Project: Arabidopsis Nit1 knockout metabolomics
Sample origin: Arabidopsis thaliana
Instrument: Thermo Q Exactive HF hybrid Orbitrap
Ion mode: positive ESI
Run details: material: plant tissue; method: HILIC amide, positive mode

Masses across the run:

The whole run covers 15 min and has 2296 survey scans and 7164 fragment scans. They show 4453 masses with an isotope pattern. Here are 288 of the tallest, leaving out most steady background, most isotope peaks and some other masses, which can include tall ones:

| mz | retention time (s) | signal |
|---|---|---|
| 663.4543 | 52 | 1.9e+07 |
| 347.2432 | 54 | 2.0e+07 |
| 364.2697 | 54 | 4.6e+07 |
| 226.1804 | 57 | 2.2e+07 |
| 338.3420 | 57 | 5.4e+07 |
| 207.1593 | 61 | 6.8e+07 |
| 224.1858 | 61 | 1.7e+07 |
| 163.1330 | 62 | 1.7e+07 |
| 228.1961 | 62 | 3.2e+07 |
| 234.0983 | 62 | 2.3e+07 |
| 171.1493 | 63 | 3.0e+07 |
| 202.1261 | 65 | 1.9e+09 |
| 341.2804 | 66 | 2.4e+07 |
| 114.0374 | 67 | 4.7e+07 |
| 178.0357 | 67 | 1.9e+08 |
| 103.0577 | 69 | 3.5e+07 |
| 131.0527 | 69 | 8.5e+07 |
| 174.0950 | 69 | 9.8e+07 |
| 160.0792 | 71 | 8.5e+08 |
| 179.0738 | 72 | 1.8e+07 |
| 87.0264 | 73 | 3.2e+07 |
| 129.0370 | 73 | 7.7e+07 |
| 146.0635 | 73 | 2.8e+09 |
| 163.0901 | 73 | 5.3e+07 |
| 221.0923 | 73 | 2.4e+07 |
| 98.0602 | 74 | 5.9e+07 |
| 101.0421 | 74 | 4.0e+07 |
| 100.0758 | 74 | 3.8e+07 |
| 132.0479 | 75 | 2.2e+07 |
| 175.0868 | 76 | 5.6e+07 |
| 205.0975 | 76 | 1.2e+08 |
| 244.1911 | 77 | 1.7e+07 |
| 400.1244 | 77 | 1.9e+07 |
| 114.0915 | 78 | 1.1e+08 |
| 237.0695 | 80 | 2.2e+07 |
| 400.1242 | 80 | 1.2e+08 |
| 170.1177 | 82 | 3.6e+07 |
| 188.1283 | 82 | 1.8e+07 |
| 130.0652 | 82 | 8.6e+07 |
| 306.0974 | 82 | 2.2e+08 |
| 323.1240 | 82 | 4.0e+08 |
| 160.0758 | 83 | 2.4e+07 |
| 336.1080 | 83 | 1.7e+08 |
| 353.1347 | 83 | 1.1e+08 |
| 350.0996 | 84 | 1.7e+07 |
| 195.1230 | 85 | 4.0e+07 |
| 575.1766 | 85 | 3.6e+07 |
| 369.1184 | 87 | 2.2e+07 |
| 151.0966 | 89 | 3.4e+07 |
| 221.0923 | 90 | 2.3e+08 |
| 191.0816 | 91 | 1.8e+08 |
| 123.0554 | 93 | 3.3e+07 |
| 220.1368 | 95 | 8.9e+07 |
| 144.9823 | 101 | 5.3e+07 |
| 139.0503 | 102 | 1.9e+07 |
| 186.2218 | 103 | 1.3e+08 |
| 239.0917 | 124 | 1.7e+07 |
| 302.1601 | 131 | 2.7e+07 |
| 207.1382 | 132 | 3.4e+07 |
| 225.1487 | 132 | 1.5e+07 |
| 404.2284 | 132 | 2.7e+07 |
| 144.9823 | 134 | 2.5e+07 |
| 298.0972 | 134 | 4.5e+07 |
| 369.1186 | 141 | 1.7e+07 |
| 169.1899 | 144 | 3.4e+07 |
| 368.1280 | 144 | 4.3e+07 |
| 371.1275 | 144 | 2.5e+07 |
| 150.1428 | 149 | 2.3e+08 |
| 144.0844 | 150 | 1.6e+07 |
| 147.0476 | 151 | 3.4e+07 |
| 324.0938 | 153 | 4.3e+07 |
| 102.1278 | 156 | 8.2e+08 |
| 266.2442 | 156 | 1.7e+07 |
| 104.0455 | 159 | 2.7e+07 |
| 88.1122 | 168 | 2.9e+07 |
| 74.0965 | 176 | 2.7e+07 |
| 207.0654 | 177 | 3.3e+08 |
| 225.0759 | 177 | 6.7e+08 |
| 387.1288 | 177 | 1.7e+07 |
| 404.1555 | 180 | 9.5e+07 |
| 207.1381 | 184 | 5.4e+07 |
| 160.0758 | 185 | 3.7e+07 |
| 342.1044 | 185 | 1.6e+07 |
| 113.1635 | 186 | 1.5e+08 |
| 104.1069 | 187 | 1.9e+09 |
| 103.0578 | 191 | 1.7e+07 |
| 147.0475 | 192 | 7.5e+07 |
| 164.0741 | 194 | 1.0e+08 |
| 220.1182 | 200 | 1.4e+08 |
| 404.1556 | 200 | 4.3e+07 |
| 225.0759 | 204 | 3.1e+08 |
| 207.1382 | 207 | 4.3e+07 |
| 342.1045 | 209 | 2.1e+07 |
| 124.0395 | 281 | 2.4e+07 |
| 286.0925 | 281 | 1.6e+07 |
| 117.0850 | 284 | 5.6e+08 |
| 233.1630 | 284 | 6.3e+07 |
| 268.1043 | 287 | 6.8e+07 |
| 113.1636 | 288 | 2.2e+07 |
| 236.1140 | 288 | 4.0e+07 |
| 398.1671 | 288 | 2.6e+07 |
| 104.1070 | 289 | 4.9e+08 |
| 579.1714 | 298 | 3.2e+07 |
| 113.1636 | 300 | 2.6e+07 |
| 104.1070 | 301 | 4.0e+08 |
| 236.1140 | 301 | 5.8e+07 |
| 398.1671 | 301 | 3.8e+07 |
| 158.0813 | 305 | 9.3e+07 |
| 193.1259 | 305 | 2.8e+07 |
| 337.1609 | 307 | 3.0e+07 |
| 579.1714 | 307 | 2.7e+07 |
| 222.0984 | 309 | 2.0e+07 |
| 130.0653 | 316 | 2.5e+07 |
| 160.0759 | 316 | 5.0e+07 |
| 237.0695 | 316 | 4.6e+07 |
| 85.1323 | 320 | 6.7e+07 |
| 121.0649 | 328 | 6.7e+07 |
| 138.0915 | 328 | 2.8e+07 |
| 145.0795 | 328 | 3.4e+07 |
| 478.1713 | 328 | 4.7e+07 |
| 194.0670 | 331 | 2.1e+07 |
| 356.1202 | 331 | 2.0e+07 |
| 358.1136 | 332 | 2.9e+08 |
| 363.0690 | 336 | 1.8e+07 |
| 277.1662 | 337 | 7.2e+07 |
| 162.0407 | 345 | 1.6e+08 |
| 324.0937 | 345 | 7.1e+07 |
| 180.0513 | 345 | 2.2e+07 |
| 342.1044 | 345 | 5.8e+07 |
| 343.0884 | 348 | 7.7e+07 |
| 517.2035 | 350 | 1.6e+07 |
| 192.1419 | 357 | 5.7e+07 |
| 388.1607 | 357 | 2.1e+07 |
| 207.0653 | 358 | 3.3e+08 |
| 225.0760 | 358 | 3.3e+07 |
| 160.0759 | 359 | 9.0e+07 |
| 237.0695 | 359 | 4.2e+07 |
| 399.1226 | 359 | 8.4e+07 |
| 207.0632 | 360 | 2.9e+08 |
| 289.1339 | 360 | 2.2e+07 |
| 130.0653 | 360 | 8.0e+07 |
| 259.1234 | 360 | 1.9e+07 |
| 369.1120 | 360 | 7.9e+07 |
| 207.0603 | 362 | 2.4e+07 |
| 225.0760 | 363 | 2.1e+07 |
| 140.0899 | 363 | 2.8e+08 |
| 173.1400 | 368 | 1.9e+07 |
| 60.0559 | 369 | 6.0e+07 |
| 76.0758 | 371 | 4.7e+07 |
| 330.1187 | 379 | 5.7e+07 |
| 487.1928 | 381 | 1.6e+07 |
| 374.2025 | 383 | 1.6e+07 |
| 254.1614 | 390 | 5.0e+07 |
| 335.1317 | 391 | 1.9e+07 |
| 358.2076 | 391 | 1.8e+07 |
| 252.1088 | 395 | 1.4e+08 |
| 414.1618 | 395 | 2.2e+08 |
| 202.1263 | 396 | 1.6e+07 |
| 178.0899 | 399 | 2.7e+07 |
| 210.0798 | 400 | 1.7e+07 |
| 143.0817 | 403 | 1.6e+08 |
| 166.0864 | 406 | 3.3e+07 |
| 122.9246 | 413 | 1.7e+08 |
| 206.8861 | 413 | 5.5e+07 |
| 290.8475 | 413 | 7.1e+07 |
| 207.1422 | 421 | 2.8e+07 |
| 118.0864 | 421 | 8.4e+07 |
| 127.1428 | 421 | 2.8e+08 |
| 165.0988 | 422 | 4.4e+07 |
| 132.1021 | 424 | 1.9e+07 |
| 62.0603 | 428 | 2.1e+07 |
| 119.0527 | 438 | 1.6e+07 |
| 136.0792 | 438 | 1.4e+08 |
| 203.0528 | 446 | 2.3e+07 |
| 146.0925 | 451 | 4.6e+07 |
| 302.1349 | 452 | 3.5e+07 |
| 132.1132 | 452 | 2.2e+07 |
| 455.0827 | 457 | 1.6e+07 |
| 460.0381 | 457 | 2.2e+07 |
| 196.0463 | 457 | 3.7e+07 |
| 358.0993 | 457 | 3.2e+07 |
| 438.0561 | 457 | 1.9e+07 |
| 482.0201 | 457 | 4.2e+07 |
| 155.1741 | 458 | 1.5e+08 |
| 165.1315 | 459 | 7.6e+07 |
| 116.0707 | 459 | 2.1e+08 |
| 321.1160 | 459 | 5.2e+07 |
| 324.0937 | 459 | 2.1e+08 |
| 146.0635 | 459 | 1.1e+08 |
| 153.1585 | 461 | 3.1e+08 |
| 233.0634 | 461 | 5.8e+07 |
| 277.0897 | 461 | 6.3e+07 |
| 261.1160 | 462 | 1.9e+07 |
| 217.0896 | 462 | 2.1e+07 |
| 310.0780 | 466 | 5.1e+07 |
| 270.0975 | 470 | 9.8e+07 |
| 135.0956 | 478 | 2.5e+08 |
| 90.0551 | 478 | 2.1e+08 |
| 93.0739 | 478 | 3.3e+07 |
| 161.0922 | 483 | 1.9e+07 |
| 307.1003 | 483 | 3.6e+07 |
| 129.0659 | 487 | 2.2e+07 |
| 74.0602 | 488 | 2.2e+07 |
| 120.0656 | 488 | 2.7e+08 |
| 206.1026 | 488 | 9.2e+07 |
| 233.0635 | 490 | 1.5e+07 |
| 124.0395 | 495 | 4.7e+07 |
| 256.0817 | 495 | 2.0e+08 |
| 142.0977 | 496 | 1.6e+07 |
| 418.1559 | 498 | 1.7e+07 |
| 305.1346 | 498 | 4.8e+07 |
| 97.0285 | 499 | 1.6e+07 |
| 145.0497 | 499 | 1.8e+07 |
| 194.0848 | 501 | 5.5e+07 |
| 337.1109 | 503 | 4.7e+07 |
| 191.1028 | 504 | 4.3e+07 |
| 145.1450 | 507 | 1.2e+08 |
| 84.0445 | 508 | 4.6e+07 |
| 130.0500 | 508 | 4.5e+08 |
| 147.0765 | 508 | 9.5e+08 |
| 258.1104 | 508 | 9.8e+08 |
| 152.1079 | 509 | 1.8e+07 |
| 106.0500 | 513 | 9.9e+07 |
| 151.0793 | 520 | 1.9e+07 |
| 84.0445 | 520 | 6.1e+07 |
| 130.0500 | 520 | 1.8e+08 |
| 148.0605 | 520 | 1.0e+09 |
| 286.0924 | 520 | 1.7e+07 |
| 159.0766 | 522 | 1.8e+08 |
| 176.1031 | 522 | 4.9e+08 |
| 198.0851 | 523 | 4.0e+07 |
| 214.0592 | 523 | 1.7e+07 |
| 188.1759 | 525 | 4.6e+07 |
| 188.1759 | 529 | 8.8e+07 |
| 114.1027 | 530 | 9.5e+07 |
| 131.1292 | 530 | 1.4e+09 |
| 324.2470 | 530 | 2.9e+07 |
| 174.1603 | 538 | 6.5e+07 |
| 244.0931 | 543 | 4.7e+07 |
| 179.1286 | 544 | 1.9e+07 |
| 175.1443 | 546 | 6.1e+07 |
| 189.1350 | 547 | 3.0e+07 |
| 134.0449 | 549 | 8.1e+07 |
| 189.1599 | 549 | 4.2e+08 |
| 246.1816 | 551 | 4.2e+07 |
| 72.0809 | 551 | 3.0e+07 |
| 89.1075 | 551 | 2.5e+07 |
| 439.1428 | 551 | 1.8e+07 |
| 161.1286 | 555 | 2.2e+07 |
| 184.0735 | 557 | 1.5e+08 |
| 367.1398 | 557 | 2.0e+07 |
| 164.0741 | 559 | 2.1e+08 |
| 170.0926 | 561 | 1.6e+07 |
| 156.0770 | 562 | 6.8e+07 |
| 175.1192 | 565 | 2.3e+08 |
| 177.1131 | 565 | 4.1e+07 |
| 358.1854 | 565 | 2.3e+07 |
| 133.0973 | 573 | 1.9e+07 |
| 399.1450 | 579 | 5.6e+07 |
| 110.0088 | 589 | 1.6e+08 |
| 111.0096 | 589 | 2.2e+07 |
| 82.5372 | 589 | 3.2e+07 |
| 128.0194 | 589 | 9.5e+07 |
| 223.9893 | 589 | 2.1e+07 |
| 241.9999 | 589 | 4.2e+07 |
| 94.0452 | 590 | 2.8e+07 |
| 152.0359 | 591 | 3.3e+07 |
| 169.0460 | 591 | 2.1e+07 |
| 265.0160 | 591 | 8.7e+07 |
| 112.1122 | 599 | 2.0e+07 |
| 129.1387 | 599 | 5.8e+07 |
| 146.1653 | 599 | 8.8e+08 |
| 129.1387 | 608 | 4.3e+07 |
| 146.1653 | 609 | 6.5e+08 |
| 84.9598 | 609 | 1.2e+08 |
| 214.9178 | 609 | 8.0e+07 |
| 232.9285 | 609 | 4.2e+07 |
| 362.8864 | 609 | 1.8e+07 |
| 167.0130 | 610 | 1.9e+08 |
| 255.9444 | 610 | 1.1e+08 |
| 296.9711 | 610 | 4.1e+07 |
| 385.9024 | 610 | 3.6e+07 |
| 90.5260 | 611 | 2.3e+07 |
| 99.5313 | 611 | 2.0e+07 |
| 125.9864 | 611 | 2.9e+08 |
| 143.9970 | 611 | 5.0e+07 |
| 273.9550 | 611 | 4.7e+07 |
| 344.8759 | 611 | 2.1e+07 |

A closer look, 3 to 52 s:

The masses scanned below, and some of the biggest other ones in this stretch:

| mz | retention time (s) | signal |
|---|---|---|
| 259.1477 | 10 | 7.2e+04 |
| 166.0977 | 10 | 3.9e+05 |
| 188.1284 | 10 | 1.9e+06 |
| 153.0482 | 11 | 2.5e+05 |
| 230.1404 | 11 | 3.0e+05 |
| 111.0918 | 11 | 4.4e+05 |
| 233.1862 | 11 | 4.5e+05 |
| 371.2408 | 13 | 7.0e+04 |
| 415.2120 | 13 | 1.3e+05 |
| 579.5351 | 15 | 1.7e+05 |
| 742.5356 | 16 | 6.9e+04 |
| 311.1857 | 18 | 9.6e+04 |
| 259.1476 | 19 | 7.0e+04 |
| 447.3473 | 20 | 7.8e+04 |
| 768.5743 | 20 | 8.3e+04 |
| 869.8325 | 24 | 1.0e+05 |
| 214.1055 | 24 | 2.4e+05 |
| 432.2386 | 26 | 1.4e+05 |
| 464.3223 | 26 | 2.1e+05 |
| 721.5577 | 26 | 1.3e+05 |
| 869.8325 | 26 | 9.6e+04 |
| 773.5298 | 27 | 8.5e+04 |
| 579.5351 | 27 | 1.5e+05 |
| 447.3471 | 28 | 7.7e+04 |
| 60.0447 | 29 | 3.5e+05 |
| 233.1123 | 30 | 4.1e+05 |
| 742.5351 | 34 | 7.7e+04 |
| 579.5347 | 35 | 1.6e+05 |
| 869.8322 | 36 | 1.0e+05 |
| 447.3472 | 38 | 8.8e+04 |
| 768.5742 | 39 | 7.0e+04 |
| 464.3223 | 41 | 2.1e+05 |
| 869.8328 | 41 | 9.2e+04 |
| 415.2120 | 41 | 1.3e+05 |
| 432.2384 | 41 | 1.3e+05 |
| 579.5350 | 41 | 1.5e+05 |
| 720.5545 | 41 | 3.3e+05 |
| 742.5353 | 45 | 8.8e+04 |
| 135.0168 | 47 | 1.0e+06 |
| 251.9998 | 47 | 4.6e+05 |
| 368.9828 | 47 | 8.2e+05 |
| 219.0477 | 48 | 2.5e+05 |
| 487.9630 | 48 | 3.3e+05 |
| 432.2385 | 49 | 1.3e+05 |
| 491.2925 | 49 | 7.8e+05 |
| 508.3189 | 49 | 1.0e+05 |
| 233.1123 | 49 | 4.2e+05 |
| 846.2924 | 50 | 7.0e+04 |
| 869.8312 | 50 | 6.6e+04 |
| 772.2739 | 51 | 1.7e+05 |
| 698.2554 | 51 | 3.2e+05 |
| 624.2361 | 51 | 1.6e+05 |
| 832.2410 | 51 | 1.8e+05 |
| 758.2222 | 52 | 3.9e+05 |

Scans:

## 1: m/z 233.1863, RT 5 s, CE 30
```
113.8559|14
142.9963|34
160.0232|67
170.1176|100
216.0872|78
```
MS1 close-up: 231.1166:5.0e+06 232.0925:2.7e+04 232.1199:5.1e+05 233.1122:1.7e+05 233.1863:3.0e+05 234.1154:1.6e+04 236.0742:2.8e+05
Best ion formula, uncertain: C11H25N2O3+. Much of the strong signal is not assigned to this ion.

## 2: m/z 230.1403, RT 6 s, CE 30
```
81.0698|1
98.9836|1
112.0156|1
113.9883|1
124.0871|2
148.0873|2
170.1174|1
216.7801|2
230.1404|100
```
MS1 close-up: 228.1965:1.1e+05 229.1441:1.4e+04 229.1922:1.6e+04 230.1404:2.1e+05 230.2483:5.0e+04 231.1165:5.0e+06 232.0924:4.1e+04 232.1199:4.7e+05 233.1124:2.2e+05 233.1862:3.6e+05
Best ion formula, uncertain: C12H16N5+. A better scan would help confirm this.

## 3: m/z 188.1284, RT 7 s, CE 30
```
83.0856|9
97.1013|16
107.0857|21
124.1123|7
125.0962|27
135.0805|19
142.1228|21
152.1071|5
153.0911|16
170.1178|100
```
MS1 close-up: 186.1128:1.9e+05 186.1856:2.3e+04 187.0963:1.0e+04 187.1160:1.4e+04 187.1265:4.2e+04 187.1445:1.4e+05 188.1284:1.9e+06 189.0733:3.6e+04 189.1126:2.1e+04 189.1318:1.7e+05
Likely formula C9H17NO3 ([M+H]+, ion C9H18NO3+). Likely class: Fatty Acyls.
Fragment ions: 170.1178 C9H16NO2+ | 153.0911 C9H13O2+ | 152.1071 C9H14NO+ | 142.1228 C8H16NO+ | 135.0805 C9H11O+ | 125.0962 C8H13O+ | 124.1123 C8H14N+ | 107.0857 C8H11+ | 97.1013 C7H13+ | 83.0856 C6H11+
Candidates for C9H17NO3 [M+H]+, with the chance of each: 9-amino-9-oxononanoic acid, NC(=O)CCCCCCCC(=O)O: 35% | 8-amino-7-oxononanoic acid, CC(N)C(=O)CCCCCC(=O)O: 7% | 8-amino-2-methyl-8-oxooctanoic acid, CC(CCCCCC(N)=O)C(=O)O: 5% | something else: 53%

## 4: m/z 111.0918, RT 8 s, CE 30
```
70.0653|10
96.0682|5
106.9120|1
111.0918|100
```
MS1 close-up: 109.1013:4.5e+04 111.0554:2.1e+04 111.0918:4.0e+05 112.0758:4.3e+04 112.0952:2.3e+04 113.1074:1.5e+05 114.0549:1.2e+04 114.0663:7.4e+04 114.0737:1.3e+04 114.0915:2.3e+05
The ion is C6H11N2+.
Fragment ions: 111.0918 C6H11N2+ precursor | 70.0653 C4H8N+

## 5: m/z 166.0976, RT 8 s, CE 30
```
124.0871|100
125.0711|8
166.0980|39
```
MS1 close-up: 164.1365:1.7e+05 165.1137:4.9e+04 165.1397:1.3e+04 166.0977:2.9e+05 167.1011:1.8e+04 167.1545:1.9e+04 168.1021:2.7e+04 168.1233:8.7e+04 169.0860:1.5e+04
Likely formula C8H11N3O ([M+H]+, ion C8H12N3O+). Likely class: Organonitrogen compounds.
Fragment ions: 166.0980 C8H12N3O+ precursor | 125.0711 C6H9N2O+ | 124.0871 C6H10N3+
Candidates for C8H11N3O [M+H]+, with the chance of each: N-(4,6-dimethylpyrimidin-2-yl)acetamide, CC(=O)Nc1nc(C)cc(C)n1: 5% | N-(2,5-dimethylpyrimidin-4-yl)acetamide, CC(=O)Nc1nc(C)ncc1C (in silico): 5% | something else: 90%

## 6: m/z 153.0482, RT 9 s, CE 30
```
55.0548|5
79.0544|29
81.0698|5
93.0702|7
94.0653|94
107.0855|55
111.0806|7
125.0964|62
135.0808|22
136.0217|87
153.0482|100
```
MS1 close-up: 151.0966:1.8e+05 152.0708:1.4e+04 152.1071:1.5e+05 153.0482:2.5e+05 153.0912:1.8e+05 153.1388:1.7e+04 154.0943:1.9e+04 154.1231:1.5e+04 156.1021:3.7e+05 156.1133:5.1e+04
Tentatively 1-Phenyl-2-thiourea, NC(=S)Nc1ccccc1 (C7H8N2S, [M+H]+). Likely class: Benzene and substituted derivatives.
Fragment ions: 153.0482 C7H9N2S+ precursor | 136.0217 C7H6NS+ | 94.0653 C6H8N+ | 93.0702 C7H9+ | 81.0698 C6H9+ | 79.0544 C6H7+ | 55.0548 C4H7+
Candidates for C7H8N2S [M+H]+, with the chance of each: 1-Phenyl-2-thiourea, NC(=S)Nc1ccccc1: 69% | something else: 31%

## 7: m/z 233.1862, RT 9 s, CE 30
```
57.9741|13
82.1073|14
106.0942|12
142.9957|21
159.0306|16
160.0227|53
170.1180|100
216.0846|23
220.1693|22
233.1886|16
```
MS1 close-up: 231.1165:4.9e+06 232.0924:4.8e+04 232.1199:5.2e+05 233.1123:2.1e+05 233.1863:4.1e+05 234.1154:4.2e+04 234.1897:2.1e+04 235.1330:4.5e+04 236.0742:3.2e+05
Best ion formula, uncertain: C11H25N2O3+. Much of the strong signal is not assigned to this ion.

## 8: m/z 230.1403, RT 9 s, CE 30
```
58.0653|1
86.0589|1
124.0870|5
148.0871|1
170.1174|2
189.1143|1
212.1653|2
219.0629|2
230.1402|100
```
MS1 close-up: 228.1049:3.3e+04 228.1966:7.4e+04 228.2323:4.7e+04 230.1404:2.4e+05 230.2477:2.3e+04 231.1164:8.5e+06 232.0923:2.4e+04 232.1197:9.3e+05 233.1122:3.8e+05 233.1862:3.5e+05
Best ion formula, uncertain: C12H16N5+. A better scan would help confirm this.
Fragment ions: 230.1402 C12H16N5+ precursor | 189.1143 C10H13N4+ | 148.0871 C8H10N3+ | 124.0870 C6H10N3+ | 58.0653 C3H8N+

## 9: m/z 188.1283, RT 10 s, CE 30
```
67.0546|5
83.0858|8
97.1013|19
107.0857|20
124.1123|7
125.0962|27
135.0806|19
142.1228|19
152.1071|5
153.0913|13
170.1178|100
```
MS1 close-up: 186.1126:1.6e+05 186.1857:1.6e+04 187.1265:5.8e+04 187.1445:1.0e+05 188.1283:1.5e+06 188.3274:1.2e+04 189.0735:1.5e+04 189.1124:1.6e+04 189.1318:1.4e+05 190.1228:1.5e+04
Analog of Azelaic acid (O=C(O)CCCCCCCC(=O)O); mass difference -0.9840, +HN -O. Formula C9H17NO3, [M+H]+. Reads as O replaced by NH (such as acid to amide). Treat the relationship as a lead only.
Fragment ions: 170.1178 C9H16NO2+ | 153.0913 C9H13O2+ | 152.1071 C9H14NO+ | 142.1228 C8H16NO+ | 135.0806 C9H11O+ | 125.0962 C8H13O+ | 124.1123 C8H14N+ | 107.0857 C8H11+ | 97.1013 C7H13+ | 83.0858 C6H11+ | 67.0546 C5H7+

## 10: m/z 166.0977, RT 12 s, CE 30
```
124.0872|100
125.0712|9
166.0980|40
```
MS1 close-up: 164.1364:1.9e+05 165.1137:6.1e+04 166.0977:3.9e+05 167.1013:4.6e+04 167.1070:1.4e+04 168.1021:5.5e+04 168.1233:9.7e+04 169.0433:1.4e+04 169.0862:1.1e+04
Likely formula C8H11N3O ([M+H]+, ion C8H12N3O+).
Fragment ions: 166.0980 C8H12N3O+ precursor | 125.0712 C6H9N2O+ | 124.0872 C6H10N3+

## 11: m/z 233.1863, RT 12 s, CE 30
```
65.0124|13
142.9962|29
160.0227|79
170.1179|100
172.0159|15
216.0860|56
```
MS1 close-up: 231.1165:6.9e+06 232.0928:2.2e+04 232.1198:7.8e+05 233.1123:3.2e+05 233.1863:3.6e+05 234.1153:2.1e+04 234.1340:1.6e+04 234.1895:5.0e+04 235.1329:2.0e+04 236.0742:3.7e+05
Best ion formula, uncertain: C11H25N2O3+. Much of the strong signal is not assigned to this ion.

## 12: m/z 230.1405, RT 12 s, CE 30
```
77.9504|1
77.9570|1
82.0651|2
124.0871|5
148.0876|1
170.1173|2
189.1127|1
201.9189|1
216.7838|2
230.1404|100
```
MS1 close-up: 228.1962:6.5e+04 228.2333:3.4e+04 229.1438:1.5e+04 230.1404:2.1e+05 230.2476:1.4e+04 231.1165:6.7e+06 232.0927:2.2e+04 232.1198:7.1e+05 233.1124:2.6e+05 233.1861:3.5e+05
The ion is C12H16N5+. A better scan would help confirm this.

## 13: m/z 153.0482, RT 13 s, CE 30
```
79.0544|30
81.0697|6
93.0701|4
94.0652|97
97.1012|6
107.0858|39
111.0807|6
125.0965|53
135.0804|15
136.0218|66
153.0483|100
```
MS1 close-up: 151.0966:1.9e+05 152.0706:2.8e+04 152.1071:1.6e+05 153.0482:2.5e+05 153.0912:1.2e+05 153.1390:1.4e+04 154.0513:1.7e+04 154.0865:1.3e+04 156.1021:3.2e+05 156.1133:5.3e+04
Tentatively 1-Phenyl-2-thiourea, NC(=S)Nc1ccccc1 (C7H8N2S, [M+H]+). Likely class: Benzene and substituted derivatives.
Fragment ions: 153.0483 C7H9N2S+ precursor | 136.0218 C7H6NS+ | 94.0652 C6H8N+ | 93.0701 C7H9+ | 81.0697 C6H9+ | 79.0544 C6H7+
Candidates for C7H8N2S [M+H]+, with the chance of each: 1-Phenyl-2-thiourea, NC(=S)Nc1ccccc1: 69% | something else: 31%

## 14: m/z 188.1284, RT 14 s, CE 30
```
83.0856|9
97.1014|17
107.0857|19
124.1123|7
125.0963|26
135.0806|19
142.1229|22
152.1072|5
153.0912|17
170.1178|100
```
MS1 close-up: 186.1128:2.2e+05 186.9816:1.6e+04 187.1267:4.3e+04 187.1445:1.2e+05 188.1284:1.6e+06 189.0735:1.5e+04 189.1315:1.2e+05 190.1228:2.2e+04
Likely formula C9H17NO3 ([M+H]+, ion C9H18NO3+). Likely class: Fatty Acyls.
Fragment ions: 170.1178 C9H16NO2+ | 153.0912 C9H13O2+ | 152.1072 C9H14NO+ | 142.1229 C8H16NO+ | 135.0806 C9H11O+ | 125.0963 C8H13O+ | 124.1123 C8H14N+ | 107.0857 C8H11+ | 97.1014 C7H13+ | 83.0856 C6H11+
Candidates for C9H17NO3 [M+H]+, with the chance of each: 9-amino-9-oxononanoic acid, NC(=O)CCCCCCCC(=O)O: 35% | 8-amino-7-oxononanoic acid, CC(N)C(=O)CCCCCC(=O)O: 7% | 8-amino-2-methyl-8-oxooctanoic acid, CC(CCCCCC(N)=O)C(=O)O: 5% | something else: 53%

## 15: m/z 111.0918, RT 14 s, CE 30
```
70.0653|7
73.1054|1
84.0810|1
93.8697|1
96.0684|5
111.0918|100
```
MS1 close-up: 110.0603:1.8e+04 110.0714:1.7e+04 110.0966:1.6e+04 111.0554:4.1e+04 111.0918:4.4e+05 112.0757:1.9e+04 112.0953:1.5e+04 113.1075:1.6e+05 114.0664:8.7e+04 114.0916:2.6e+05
The ion is C6H11N2+.
Fragment ions: 111.0918 C6H11N2+ precursor | 84.0810 C5H10N+ | 70.0653 C4H8N+

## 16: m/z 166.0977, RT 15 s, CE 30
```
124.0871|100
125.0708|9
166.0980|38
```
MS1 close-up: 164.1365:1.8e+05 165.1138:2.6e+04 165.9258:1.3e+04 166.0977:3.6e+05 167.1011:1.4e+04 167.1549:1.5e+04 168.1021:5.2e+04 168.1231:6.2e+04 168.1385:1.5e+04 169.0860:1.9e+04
Likely formula C8H11N3O ([M+H]+, ion C8H12N3O+). Likely class: Organonitrogen compounds.
Fragment ions: 166.0980 C8H12N3O+ precursor | 125.0708 C6H9N2O+ | 124.0871 C6H10N3+
Candidates for C8H11N3O [M+H]+, with the chance of each: N-(2,5-dimethylpyrimidin-4-yl)acetamide, CC(=O)Nc1nc(C)ncc1C (in silico): 8% | N-(2,6-dimethylpyrimidin-4-yl)acetamide, CC(=O)Nc1cc(C)nc(C)n1 (in silico): 6% | N-(4,6-dimethylpyrimidin-2-yl)acetamide, CC(=O)Nc1nc(C)cc(C)n1: 6% | something else: 80%

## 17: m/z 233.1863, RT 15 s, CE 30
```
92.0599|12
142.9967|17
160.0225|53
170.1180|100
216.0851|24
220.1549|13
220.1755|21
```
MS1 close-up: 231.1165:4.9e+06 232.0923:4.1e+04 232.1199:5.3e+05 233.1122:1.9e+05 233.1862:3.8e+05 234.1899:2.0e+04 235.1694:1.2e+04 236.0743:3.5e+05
Best ion formula, uncertain: C11H25N2O3+. Much of the strong signal is not assigned to this ion.

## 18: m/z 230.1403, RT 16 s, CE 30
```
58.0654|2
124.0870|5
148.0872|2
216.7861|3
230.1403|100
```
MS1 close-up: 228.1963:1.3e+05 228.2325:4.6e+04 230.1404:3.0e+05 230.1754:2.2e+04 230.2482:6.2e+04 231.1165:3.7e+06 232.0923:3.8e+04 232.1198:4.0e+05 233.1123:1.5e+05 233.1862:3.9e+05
The ion is C12H16N5+. A better scan would help confirm this.
Fragment ions: 230.1403 C12H16N5+ precursor | 148.0872 C8H10N3+ | 124.0870 C6H10N3+ | 58.0654 C3H8N+

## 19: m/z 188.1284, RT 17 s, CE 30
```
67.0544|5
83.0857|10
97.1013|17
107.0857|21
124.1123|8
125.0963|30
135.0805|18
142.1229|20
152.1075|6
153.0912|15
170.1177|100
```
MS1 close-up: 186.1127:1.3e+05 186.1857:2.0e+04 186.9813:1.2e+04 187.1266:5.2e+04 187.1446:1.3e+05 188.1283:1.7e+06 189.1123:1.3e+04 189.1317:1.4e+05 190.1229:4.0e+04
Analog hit: Azelaic acid | O=C(O)CCCCCCCC(=O)O | [M+H]+ | delta -0.9840 | +HN -O. So [M+H]+ of C9H17NO3. Most simply O replaced by NH (such as acid to amide), position undetermined. The formula is firmer than the structure.
Fragment ions: 170.1177 C9H16NO2+ | 153.0912 C9H13O2+ | 152.1075 C9H14NO+ | 142.1229 C8H16NO+ | 135.0805 C9H11O+ | 125.0963 C8H13O+ | 124.1123 C8H14N+ | 107.0857 C8H11+ | 97.1013 C7H13+ | 83.0857 C6H11+ | 67.0544 C5H7+

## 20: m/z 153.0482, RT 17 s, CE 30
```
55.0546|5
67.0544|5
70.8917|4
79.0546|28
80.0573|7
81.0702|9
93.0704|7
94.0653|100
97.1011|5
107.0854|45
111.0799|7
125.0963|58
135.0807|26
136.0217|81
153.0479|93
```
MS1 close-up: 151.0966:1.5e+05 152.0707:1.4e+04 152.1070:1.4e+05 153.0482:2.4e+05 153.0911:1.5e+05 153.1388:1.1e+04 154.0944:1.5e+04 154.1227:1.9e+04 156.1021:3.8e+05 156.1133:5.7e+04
Tentatively 1-Phenyl-2-thiourea, NC(=S)Nc1ccccc1 (C7H8N2S, [M+H]+). Likely class: Benzene and substituted derivatives.
Fragment ions: 153.0479 C7H9N2S+ precursor | 136.0217 C7H6NS+ | 94.0653 C6H8N+ | 93.0704 C7H9+ | 81.0702 C6H9+ | 79.0546 C6H7+ | 67.0544 C5H7+ | 55.0546 C4H7+
Candidates for C7H8N2S [M+H]+, with the chance of each: 1-Phenyl-2-thiourea, NC(=S)Nc1ccccc1: 69% | something else: 31%

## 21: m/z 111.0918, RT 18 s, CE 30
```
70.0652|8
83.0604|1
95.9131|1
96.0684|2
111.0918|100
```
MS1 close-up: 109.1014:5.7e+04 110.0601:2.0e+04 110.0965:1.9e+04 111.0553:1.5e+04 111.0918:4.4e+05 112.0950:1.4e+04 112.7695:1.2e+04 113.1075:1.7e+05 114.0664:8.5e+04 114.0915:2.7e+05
The ion is C6H11N2+.
Fragment ions: 111.0918 C6H11N2+ precursor | 83.0604 C4H7N2+ | 70.0652 C4H8N+

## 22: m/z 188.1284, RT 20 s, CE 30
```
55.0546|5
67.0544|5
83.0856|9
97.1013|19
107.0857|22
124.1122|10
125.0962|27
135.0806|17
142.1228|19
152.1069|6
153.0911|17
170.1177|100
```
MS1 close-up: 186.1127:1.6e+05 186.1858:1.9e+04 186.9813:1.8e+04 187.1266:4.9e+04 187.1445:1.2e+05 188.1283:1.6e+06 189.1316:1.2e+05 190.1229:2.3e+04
Likely formula C9H17NO3 ([M+H]+, ion C9H18NO3+). Likely class: Fatty Acyls.
Fragment ions: 170.1177 C9H16NO2+ | 153.0911 C9H13O2+ | 152.1069 C9H14NO+ | 142.1228 C8H16NO+ | 135.0806 C9H11O+ | 125.0962 C8H13O+ | 124.1122 C8H14N+ | 107.0857 C8H11+ | 97.1013 C7H13+ | 83.0856 C6H11+ | 67.0544 C5H7+ | 55.0546 C4H7+
Candidates for C9H17NO3 [M+H]+, with the chance of each: 9-amino-9-oxononanoic acid, NC(=O)CCCCCCCC(=O)O: 35% | 8-amino-7-oxononanoic acid, CC(N)C(=O)CCCCCC(=O)O: 7% | 8-amino-2-methyl-8-oxooctanoic acid, CC(CCCCCC(N)=O)C(=O)O: 5% | something else: 53%

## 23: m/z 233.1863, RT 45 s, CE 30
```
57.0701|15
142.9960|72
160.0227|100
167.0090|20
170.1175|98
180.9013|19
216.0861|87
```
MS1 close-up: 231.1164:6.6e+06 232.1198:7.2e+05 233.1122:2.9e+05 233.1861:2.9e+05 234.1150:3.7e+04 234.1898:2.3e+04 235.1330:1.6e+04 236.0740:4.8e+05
Best ion formula, uncertain: C11H25N2O3+. Much of the strong signal is not assigned to this ion. The spectrum may be mixed.

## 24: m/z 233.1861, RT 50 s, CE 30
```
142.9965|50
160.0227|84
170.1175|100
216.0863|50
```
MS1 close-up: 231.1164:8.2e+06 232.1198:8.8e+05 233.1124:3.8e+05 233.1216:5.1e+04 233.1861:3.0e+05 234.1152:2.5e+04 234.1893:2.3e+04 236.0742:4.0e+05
Best ion formula, uncertain: C11H25N2O3+. Much of the strong signal is not assigned to this ion. The spectrum may be mixed.

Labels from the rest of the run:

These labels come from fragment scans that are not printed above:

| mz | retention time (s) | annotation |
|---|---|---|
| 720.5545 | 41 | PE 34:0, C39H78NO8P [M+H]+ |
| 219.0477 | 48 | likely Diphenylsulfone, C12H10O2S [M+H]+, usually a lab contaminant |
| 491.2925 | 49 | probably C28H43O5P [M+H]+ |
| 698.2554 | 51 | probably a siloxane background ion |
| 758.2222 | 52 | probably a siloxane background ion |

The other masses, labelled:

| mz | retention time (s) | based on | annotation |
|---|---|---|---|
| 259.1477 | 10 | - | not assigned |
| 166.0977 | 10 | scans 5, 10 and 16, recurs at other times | probably C8H11N3O [M+H]+ (perhaps background, or a peak's tail) |
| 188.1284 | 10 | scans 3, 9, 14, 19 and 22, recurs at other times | probably C9H17NO3 [M+H]+ (perhaps background, or a peak's tail) |
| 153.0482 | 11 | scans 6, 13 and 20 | tentatively 1-Phenyl-2-thiourea, C7H8N2S [M+H]+ |
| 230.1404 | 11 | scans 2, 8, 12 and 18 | tentatively C12H16N5+ |
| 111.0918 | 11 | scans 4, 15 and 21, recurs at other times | C6H11N2+ (perhaps background, or a peak's tail) |
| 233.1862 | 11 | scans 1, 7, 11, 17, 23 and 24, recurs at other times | tentatively C11H25N2O3+ (the spectrum may be mixed) (perhaps background, or a peak's tail) |
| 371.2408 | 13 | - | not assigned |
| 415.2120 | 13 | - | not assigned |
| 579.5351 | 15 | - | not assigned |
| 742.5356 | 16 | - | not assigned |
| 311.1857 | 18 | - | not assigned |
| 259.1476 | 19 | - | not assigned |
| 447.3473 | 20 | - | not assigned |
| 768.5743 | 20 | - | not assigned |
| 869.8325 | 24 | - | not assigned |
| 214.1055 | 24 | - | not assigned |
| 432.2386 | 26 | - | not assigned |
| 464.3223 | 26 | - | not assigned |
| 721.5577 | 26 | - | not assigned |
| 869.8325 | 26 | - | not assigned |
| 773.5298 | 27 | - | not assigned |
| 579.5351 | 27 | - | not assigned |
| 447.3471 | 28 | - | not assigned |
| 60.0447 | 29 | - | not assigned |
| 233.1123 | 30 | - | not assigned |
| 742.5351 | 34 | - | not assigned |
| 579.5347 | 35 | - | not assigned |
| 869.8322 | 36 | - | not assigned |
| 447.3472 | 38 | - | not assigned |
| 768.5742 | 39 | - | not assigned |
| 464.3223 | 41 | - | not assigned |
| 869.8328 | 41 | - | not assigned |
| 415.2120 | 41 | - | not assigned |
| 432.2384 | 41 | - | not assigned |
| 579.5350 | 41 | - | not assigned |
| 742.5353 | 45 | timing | probably [M+Na]+ of the molecule that gives 720.5545 (PE 34:0) |
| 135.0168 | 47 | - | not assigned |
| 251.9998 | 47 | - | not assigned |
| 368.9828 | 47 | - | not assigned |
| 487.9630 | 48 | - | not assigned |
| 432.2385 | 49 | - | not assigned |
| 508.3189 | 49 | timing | probably [M+NH4]+ of the molecule that gives 491.2925 (C28H43O5P) |
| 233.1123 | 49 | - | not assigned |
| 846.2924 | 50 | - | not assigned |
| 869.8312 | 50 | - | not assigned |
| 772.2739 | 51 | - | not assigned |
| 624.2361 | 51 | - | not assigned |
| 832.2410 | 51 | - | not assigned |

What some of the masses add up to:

- At 41 s, 2 masses probably come from one molecule, PE 34:0 (C39H78NO8P): 720.5545 [M+H]+ and 742.5353 [M+Na]+.
- At 49 s, 2 masses probably come from one molecule, C28H43O5P: 491.2925 [M+H]+ and 508.3189 [M+NH4]+.